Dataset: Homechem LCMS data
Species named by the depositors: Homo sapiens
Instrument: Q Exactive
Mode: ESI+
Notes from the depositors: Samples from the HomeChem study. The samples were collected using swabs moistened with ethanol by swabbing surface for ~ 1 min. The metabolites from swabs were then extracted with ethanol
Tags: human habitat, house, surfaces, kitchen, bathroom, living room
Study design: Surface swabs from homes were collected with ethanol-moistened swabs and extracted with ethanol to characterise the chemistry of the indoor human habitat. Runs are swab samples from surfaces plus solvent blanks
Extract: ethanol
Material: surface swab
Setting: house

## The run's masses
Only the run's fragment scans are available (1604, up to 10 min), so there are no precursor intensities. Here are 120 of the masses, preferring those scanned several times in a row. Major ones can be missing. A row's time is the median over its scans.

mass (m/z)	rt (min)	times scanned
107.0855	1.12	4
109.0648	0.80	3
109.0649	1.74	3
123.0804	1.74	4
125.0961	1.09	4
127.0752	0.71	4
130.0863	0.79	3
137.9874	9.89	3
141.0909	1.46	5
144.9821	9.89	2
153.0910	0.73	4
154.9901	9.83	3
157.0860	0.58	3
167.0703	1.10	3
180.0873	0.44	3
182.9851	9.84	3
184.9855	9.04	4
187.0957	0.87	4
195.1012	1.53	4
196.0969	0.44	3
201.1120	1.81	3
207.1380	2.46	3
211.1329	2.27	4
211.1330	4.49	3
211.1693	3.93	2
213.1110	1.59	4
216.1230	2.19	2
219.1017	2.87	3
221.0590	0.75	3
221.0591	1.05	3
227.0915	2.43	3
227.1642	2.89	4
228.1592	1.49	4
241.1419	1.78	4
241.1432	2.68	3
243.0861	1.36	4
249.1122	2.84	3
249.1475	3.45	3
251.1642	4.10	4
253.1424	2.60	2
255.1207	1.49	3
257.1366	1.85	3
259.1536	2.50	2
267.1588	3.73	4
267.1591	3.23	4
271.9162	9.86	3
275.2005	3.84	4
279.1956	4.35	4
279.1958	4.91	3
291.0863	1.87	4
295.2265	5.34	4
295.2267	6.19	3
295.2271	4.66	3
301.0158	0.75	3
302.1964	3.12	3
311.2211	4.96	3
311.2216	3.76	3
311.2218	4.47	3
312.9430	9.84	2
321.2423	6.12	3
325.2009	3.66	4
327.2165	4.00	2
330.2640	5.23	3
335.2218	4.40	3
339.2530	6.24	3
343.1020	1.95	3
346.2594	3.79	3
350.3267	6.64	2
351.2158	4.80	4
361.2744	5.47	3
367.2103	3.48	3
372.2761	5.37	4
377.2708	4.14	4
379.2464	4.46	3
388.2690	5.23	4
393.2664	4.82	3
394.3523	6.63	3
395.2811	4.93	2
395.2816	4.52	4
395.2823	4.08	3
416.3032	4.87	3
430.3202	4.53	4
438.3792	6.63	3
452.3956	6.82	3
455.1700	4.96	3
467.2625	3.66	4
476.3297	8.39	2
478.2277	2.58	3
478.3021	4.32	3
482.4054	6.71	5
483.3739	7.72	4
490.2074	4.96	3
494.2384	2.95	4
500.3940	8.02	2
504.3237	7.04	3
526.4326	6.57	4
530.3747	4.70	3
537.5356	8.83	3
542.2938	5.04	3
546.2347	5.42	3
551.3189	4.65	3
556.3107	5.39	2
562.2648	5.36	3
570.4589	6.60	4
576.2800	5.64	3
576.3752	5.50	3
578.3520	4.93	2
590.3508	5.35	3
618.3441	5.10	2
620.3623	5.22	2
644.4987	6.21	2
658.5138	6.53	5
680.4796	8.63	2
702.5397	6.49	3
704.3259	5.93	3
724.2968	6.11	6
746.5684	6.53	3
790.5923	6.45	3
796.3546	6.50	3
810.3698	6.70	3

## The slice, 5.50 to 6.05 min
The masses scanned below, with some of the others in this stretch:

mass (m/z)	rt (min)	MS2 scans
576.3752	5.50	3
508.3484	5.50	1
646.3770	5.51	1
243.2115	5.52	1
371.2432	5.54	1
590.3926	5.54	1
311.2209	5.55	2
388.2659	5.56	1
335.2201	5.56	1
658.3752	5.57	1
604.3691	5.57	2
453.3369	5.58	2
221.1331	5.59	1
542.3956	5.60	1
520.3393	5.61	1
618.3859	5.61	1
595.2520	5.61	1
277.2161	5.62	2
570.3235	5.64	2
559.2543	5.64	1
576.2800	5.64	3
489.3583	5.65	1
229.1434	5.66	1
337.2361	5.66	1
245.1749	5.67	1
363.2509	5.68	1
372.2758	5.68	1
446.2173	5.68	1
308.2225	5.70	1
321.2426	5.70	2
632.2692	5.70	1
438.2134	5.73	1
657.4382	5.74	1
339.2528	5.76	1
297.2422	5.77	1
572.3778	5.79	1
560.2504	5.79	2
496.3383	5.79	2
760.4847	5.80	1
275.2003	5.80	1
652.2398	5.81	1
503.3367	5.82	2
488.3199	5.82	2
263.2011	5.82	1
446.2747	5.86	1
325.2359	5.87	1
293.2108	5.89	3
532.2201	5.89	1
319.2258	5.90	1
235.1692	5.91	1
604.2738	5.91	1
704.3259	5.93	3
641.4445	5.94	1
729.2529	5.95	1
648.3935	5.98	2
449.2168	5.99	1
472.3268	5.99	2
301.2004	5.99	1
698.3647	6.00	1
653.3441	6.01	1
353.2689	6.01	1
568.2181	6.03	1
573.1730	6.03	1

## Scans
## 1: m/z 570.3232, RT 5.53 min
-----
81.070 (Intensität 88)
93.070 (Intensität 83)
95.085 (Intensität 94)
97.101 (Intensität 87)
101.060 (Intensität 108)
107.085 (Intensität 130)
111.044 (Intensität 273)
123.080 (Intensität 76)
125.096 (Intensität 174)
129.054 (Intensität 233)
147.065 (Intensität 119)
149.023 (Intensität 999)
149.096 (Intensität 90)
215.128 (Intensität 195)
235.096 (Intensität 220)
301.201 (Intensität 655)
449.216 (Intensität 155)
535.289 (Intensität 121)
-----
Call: Formula candidates: C36H44NO5+ 0.09. Fragments with one fitting formula: 149.096 C10H13O+, 129.054 C6H9O3+, 111.044 C6H7O2+, 107.085 C8H11+, 101.060 C5H9O2+, 97.101 C7H13+, 95.085 C7H11+, 93.070 C7H9+, 81.070 C6H9+.

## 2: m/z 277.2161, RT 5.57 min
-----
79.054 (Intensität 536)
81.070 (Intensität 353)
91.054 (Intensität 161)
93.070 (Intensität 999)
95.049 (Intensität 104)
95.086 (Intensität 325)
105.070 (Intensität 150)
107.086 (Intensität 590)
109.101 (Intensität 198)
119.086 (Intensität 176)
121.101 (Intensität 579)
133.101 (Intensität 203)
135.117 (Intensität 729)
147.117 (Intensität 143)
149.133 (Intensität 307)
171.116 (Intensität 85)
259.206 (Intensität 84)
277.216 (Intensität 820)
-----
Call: The ion is C18H29O2+. Confidence 1.00.
Peak assignments:
79.054: C6H7+
81.070: C6H9+
91.054: C7H7+
93.070: C7H9+
95.049: C6H7O+
95.086: C7H11+
105.070: C8H9+
107.086: C8H11+
109.101: C8H13+
119.086: C9H11+
135.117: C10H15+
147.117: C11H15+
149.133: C11H17+
259.206: C18H27O+
277.216: C18H29O2+ (precursor)

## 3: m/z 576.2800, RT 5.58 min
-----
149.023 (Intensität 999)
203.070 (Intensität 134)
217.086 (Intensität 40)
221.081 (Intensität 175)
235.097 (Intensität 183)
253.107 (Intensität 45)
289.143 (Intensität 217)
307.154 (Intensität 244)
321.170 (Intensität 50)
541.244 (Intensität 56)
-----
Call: Likely formula C30H38O10 ([M+NH4]+, ion C30H42NO10+). Confidence 0.75.
Peak assignments:
149.023: C8H5O3+
203.070: C12H11O3+
217.086: C13H13O3+
221.081: C12H13O4+
235.097: C13H15O4+
253.107: C13H17O5+
289.143: C17H21O4+
307.154: C17H23O5+
321.170: C18H25O5+
541.244: C30H37O9+

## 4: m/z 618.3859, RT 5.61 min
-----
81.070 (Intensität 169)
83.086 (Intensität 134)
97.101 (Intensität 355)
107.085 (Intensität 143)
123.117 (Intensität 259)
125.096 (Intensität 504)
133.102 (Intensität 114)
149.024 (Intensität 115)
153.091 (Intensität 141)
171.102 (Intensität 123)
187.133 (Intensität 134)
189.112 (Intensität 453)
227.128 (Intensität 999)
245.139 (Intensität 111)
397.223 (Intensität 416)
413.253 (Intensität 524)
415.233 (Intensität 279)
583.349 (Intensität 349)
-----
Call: Ion formula probably C31H56NO11+.
Peak assignments:
81.070: C6H9+
83.086: C6H11+
97.101: C7H13+
107.085: C8H11+
123.117: C9H15+
149.024: C8H5O3+
153.091: C9H13O2+
171.102: C9H15O3+
187.133: C10H19O3+
189.112: C9H17O4+
227.128: C12H19O4+
245.139: C12H21O5+
397.223: C21H33O7+
413.253: C22H37O7+
415.233: C21H35O8+
583.349: C31H51O10+

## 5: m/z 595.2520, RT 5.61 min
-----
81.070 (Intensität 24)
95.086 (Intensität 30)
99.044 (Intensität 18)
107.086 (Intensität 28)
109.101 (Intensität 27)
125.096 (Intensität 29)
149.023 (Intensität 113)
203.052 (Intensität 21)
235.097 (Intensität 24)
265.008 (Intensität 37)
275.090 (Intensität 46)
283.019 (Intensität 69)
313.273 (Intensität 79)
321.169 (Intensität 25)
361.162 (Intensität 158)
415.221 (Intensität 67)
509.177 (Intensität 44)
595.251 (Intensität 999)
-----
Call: Ion formula probably C31H40NaO10+. Confidence 0.59.
Peak assignments:
81.070: C6H9+
95.086: C7H11+
99.044: C5H7O2+
107.086: C8H11+
109.101: C8H13+
149.023: C8H5O3+
203.052: C6H12NaO6+
235.097: C13H15O4+
275.090: C15H15O5+
321.169: C18H25O5+
361.162: C18H26NaO6+
509.177: C26H30NaO9+
595.251: C31H40NaO10+ (precursor)

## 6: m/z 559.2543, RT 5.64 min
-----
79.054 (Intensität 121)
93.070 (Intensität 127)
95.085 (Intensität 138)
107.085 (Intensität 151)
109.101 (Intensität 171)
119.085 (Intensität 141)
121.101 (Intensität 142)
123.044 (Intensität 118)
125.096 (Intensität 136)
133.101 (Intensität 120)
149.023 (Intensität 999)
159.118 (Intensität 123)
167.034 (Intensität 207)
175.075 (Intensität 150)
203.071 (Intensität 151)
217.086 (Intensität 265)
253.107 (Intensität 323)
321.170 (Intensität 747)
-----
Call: Appears at about the same time as scan 3, and the two masses fit one molecule, C30H38O10, as [M+NH4]+ there and [M+H]+ here. So this ion is probably C30H39O10+.
Peak assignments:
79.054: C6H7+
93.070: C7H9+
95.085: C7H11+
107.085: C8H11+
109.101: C8H13+
119.085: C9H11+
123.044: C7H7O2+
149.023: C8H5O3+
159.118: C12H15+
167.034: C8H7O4+
175.075: C11H11O2+
203.071: C12H11O3+
217.086: C13H13O3+
253.107: C13H17O5+
321.170: C18H25O5+

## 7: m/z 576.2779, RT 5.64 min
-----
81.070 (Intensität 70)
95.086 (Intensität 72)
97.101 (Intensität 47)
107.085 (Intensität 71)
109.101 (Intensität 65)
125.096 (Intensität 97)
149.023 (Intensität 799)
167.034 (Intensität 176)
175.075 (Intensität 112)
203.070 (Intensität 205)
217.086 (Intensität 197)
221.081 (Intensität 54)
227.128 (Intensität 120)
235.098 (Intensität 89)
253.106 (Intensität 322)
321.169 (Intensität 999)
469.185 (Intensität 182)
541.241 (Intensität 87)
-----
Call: Likely formula C30H38O10 ([M+NH4]+, ion C30H42NO10+). Confidence 0.76.
Peak assignments:
81.070: C6H9+
95.086: C7H11+
97.101: C7H13+
107.085: C8H11+
109.101: C8H13+
149.023: C8H5O3+
167.034: C8H7O4+
175.075: C11H11O2+
203.070: C12H11O3+
217.086: C13H13O3+
221.081: C12H13O4+
227.128: C12H19O4+
253.106: C13H17O5+
321.169: C18H25O5+
541.241: C30H37O9+

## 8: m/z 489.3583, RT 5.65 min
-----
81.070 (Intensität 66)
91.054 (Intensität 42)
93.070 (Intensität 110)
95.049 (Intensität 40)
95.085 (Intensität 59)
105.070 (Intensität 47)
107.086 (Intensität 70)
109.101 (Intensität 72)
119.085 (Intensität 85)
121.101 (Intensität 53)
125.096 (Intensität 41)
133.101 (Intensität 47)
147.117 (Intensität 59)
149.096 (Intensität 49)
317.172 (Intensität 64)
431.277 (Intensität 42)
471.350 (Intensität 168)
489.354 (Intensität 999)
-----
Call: Formula candidates: C31H45N4O+ 0.13. Fragments with one fitting formula: 149.096 C10H13O+, 147.117 C11H15+, 119.085 C9H11+, 109.101 C8H13+, 107.086 C8H11+, 105.070 C8H9+, 95.085 C7H11+, 95.049 C6H7O+, 93.070 C7H9+, 91.054 C7H7+, 81.070 C6H9+. Often a marker: 91.054 (benzyl or tropylium); isomers are possible.

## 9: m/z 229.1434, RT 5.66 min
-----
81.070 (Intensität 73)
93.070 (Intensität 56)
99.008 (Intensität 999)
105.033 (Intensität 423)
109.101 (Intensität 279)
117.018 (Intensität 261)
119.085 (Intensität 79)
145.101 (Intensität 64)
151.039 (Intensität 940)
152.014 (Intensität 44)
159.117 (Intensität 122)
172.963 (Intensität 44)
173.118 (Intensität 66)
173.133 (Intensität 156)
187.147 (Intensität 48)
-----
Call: Likely formula C12H20O4 ([M+H]+, ion C12H21O4+). Confidence 0.97. Class: Fatty Acyls.
Peak assignments:
81.070: C6H9+
93.070: C7H9+
99.008: C4H3O3+
105.033: C7H5O+
109.101: C8H13+
117.018: C4H5O4+
119.085: C9H11+
145.101: C11H13+

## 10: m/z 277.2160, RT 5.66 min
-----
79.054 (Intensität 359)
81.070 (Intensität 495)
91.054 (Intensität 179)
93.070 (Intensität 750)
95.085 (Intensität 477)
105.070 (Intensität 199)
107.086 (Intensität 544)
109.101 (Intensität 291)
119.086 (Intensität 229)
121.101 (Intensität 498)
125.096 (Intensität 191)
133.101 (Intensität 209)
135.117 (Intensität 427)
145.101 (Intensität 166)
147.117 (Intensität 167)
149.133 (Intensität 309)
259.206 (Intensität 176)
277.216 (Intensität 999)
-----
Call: The ion is C18H29O2+. Confidence 1.00.
Peak assignments:
79.054: C6H7+
81.070: C6H9+
91.054: C7H7+
93.070: C7H9+
95.085: C7H11+
105.070: C8H9+
107.086: C8H11+
109.101: C8H13+
119.086: C9H11+
135.117: C10H15+
145.101: C11H13+
147.117: C11H15+
149.133: C11H17+
259.206: C18H27O+
277.216: C18H29O2+ (precursor)

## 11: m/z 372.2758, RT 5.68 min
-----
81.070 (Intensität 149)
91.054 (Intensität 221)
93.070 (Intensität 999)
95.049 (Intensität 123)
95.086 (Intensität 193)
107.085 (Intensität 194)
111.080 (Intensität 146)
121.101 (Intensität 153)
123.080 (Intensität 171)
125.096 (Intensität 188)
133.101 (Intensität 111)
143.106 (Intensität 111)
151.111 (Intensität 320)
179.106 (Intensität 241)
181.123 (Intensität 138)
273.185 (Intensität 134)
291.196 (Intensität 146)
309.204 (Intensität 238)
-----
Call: Likely formula C20H34O5 ([M+NH4]+, ion C20H38NO5+). This scan alone may not settle the call. Confidence 0.71.
Peak assignments:
81.070: C6H9+
91.054: C7H7+
93.070: C7H9+
95.049: C6H7O+
95.086: C7H11+
107.085: C8H11+
111.080: C7H11O+
143.106: C8H15O2+
151.111: C10H15O+
179.106: C11H15O2+
181.123: C11H17O2+
273.185: C18H25O2+
291.196: C18H27O3+

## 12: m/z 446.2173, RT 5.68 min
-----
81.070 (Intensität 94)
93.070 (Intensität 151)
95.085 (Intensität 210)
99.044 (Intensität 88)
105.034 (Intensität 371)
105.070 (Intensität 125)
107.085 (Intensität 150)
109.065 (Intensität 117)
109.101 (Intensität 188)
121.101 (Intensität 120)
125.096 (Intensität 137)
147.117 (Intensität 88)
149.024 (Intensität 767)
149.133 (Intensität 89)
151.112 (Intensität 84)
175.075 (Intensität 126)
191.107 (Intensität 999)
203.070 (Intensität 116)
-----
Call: Ion formula probably C24H32NO7+. Confidence 0.68.
Peak assignments:
81.070: C6H9+
93.070: C7H9+
95.085: C7H11+
99.044: C5H7O2+
105.034: C7H5O+
105.070: C8H9+
107.085: C8H11+
109.065: C7H9O+
109.101: C8H13+
147.117: C11H15+
149.024: C8H5O3+
149.133: C11H17+
151.112: C10H15O+
175.075: C11H11O2+
191.107: C12H15O2+
203.070: C12H11O3+

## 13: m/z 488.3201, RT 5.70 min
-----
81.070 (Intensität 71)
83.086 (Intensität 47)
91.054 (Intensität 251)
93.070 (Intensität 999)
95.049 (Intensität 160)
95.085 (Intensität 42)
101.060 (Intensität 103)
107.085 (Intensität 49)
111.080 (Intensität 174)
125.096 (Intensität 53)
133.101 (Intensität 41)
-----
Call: Formula candidates: C25H46NO8+ 0.24. Fragments with one fitting formula: 111.080 C7H11O+, 101.060 C5H9O2+, 95.049 C6H7O+, 93.070 C7H9+, 91.054 C7H7+, 81.070 C6H9+. Often a marker: 91.054 (benzyl or tropylium); isomers are possible.

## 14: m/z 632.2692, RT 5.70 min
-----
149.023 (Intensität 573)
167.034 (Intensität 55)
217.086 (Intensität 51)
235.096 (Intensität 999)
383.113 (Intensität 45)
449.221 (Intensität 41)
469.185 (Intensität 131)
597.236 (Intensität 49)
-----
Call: Likely formula C32H38O12 ([M+NH4]+, ion C32H42NO12+). Confidence 0.96. Class: Carboxylic acids and derivatives.
Peak assignments:
149.023: C8H5O3+
167.034: C8H7O4+
217.086: C13H13O3+
235.096: C13H15O4+
383.113: C21H19O7+
469.185: C26H29O8+

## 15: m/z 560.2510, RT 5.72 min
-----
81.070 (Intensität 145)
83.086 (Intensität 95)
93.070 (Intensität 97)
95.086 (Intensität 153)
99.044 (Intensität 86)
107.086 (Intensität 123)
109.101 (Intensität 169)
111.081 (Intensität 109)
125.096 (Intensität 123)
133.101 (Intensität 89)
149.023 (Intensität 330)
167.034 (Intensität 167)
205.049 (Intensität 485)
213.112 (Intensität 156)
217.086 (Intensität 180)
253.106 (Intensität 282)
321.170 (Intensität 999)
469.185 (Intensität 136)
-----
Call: Formula candidates: C29H38NO10+ 0.17. Fragments with one fitting formula: 111.081 C7H11O+, 109.101 C8H13+, 107.086 C8H11+, 99.044 C5H7O2+, 95.086 C7H11+, 93.070 C7H9+, 83.086 C6H11+, 81.070 C6H9+.

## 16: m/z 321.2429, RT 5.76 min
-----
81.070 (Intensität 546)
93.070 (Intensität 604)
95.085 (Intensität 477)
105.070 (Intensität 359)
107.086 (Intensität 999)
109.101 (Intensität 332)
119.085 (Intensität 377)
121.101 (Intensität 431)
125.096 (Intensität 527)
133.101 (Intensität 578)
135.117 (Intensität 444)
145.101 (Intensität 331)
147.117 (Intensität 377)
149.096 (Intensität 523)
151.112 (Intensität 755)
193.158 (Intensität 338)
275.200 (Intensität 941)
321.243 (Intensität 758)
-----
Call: The ion is C20H33O3+. Confidence 1.00.
Peak assignments:
81.070: C6H9+
93.070: C7H9+
95.085: C7H11+
105.070: C8H9+
107.086: C8H11+
109.101: C8H13+
119.085: C9H11+
135.117: C10H15+
145.101: C11H13+
147.117: C11H15+
149.096: C10H13O+
151.112: C10H15O+
193.158: C13H21O+
275.200: C18H27O2+
321.243: C20H33O3+ (precursor)

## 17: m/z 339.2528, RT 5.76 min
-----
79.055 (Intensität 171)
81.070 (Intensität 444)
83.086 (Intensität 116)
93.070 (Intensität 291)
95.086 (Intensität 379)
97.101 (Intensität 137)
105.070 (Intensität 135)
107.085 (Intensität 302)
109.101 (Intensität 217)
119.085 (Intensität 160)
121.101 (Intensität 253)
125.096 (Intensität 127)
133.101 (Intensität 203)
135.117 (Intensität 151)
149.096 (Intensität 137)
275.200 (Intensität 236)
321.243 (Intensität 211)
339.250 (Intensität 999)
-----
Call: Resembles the [M+H-H2O]+ spectrum of FA 18:2;O3 (m/z 311.2217); the precursor differs by +C2H4. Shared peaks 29, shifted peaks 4. That gives C20H35O4+. Most simply C2H4 more (chain two carbons longer, or two methyls), position undetermined. The formula is firmer than the structure.
Peak assignments:
79.055: C6H7+
81.070: C6H9+
83.086: C6H11+
93.070: C7H9+
95.086: C7H11+
97.101: C7H13+
105.070: C8H9+
107.085: C8H11+
109.101: C8H13+
119.085: C9H11+
135.117: C10H15+
149.096: C10H13O+
275.200: C18H27O2+
321.243: C20H33O3+
339.250: C20H35O4+ (precursor)

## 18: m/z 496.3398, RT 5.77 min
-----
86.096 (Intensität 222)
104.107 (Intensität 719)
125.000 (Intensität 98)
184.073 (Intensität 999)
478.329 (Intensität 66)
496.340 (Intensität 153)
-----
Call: Level 3: LPC 16:0 | C24H50NO7P | [M+H]+. The spectrum gives chain length, not branching or attachment site.
Peak assignments:
86.096: C5H12N+
104.107: C5H14NO+
125.000: C2H6O4P+
184.073: C5H15NO4P+
478.329: C24H49NO6P+
496.340: C24H51NO7P+ (precursor)

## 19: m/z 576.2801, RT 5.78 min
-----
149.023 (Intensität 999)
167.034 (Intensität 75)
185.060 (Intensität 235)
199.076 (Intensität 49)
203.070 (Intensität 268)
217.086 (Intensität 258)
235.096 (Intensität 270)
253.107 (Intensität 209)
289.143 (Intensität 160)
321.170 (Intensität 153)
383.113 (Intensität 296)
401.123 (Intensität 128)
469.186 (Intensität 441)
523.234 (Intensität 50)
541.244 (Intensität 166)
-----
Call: Ion formula probably C30H42NO10+. This scan alone may not settle the call. Confidence 0.73.
Peak assignments:
149.023: C8H5O3+
167.034: C8H7O4+
185.060: C12H9O2+
199.076: C13H11O2+
203.070: C12H11O3+
217.086: C13H13O3+
235.096: C13H15O4+
253.107: C13H17O5+
289.143: C17H21O4+
321.170: C18H25O5+
401.123: C21H21O8+
523.234: C30H35O8+
541.244: C30H37O9+

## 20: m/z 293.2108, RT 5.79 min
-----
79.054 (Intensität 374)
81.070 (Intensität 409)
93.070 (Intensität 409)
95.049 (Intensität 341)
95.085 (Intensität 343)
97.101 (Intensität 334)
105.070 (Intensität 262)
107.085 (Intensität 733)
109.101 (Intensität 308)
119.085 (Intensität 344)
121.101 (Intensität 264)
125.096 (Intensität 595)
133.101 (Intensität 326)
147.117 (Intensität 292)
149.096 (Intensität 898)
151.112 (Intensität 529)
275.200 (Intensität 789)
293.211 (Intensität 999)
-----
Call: The ion is C18H29O3+. Confidence 1.00. Class: Fatty Acyls.
Peak assignments:
79.054: C6H7+
81.070: C6H9+
93.070: C7H9+
95.049: C6H7O+
95.085: C7H11+
97.101: C7H13+
105.070: C8H9+
107.085: C8H11+
109.101: C8H13+
119.085: C9H11+
147.117: C11H15+
149.096: C10H13O+
151.112: C10H15O+
275.200: C18H27O2+
293.211: C18H29O3+ (precursor)

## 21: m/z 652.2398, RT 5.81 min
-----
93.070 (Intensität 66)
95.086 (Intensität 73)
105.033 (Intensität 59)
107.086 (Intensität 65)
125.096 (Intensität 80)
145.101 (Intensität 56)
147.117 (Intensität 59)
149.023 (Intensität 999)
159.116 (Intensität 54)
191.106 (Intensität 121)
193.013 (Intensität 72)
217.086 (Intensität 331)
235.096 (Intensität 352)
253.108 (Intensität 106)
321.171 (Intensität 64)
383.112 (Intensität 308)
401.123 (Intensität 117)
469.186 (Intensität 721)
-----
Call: Formula candidates: C34H38NO12+ 0.41. Fragments with one fitting formula: 147.117 C11H15+, 145.101 C11H13+, 107.086 C8H11+, 95.086 C7H11+, 93.070 C7H9+.

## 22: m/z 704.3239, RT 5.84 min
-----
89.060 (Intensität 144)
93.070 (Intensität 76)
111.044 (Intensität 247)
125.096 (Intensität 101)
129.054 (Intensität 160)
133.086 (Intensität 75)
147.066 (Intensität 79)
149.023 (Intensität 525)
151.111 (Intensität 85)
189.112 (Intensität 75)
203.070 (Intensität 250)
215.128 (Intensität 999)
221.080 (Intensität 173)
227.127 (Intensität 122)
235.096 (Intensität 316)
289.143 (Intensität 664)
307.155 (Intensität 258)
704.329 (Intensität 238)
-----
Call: Formula candidates: C43H46NO8+ 0.11. Fragments with one fitting formula: 129.054 C6H9O3+, 111.044 C6H7O2+, 93.070 C7H9+, 89.060 C4H9O2+.

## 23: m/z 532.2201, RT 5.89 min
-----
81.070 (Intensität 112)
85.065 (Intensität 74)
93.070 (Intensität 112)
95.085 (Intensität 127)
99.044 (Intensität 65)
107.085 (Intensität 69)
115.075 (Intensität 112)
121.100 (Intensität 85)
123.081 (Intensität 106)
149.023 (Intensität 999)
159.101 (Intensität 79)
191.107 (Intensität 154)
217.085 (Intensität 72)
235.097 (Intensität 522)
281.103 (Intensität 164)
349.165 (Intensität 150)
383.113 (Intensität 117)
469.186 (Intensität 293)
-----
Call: Fragments with one fitting formula: 115.075 C6H11O2+, 107.085 C8H11+, 99.044 C5H7O2+, 95.085 C7H11+, 93.070 C7H9+, 85.065 C5H9O+, 81.070 C6H9+.

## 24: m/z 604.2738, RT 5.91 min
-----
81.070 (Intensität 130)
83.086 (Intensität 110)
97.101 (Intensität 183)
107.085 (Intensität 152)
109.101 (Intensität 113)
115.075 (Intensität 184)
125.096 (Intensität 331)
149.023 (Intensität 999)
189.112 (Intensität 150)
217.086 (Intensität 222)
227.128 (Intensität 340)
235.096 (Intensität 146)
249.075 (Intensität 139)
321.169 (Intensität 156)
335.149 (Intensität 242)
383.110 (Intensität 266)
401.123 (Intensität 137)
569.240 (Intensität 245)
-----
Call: Likely formula C31H38O11 ([M+NH4]+, ion C31H42NO11+). Confidence 0.73.
Peak assignments:
81.070: C6H9+
83.086: C6H11+
97.101: C7H13+
107.085: C8H11+
109.101: C8H13+
115.075: C6H11O2+
149.023: C8H5O3+
189.112: C9H17O4+
217.086: C13H13O3+
227.128: C12H19O4+
235.096: C13H15O4+
249.075: C13H13O5+
321.169: C18H25O5+
335.149: C18H23O6+
401.123: C21H21O8+
569.240: C31H37O10+

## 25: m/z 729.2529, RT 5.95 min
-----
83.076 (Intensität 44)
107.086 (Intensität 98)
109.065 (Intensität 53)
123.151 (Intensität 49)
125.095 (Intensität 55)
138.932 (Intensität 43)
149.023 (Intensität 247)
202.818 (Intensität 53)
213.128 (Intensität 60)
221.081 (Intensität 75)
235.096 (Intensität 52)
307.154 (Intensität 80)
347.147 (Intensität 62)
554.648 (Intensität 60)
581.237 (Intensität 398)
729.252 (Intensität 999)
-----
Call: Formula candidates: C40H41O13+ 0.40. Fragments with one fitting formula: 109.065 C7H9O+, 107.086 C8H11+.

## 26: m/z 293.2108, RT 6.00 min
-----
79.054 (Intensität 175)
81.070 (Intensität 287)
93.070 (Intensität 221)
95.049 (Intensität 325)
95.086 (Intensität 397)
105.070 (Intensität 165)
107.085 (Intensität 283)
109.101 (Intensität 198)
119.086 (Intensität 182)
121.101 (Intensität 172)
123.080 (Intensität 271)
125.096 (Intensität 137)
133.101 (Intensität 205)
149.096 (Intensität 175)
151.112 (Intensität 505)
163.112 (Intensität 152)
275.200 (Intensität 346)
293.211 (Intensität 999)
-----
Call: The ion is C18H29O3+. Confidence 1.00.
Peak assignments:
79.054: C6H7+
81.070: C6H9+
93.070: C7H9+
95.049: C6H7O+
95.086: C7H11+
105.070: C8H9+
107.085: C8H11+
109.101: C8H13+
119.086: C9H11+
149.096: C10H13O+
151.112: C10H15O+
163.112: C11H15O+
275.200: C18H27O2+
293.211: C18H29O3+ (precursor)

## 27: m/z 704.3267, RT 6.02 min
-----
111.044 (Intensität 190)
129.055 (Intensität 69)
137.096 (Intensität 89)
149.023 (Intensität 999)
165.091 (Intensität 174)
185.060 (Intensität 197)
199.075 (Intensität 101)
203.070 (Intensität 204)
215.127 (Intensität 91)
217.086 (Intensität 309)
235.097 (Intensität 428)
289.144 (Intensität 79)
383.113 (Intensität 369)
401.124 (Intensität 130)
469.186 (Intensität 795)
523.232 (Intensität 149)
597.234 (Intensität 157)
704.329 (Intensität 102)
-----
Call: Formula candidates: C36H50NO13+ 0.41. Fragments with one fitting formula: 137.096 C9H13O+, 129.055 C6H9O3+, 111.044 C6H7O2+.

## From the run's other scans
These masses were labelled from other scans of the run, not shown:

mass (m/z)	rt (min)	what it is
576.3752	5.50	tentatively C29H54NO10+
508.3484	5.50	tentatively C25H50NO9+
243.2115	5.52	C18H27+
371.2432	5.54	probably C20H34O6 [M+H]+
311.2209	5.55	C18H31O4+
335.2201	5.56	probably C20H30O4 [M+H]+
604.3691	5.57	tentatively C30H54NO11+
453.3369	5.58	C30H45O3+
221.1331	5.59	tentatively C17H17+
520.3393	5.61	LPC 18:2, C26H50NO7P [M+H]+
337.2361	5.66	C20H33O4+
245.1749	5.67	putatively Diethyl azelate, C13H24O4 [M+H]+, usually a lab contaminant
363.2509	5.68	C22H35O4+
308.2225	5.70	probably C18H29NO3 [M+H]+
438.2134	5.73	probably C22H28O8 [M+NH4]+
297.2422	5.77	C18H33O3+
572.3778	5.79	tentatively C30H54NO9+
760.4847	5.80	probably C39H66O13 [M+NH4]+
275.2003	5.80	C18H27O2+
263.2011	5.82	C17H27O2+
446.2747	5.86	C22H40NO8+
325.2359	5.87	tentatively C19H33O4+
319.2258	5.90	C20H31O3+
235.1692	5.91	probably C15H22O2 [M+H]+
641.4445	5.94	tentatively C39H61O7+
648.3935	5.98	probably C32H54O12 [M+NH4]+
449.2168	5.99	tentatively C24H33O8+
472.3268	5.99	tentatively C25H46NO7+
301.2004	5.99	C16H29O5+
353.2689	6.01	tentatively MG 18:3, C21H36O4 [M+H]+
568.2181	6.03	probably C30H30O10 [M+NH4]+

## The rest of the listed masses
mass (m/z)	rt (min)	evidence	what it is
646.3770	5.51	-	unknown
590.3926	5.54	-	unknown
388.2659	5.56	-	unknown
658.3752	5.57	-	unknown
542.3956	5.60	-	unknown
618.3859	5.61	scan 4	tentatively C31H56NO11+
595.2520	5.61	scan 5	tentatively C31H40NaO10+
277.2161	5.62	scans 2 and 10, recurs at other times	C18H29O2+ (perhaps background, or a peak's tail)
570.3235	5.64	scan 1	unknown
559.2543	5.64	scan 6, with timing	probably [M+H]+ of the molecule that gives 576.2800 (C30H38O10)
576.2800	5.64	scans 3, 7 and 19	probably C30H38O10 [M+NH4]+
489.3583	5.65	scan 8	unknown
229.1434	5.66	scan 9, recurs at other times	probably C12H20O4 [M+H]+ (perhaps background, or a peak's tail)
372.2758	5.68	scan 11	probably C20H34O5 [M+NH4]+
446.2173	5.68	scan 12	tentatively C24H32NO7+
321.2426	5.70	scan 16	C20H33O3+
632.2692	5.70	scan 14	probably C32H38O12 [M+NH4]+
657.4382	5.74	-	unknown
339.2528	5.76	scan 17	C20H35O4+
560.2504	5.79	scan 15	unknown
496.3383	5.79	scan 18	LPC 16:0, C24H50NO7P [M+H]+
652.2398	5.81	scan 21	unknown
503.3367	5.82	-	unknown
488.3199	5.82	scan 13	unknown
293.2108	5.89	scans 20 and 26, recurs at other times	C18H29O3+ (perhaps background, or a peak's tail)
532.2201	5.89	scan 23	unknown
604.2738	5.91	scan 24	probably C31H38O11 [M+NH4]+
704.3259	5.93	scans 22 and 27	unknown
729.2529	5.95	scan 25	unknown
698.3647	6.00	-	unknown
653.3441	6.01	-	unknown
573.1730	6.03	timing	probably [M+Na]+ of the molecule that gives 568.2181 (C30H30O10)

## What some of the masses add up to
- At 5.64 min, 2 masses probably come from one molecule, C30H38O10: 576.2800 [M+NH4]+ and 559.2543 [M+H]+.
- At 6.03 min, 2 masses probably come from one molecule, C30H30O10: 568.2181 [M+NH4]+ and 573.1730 [M+Na]+.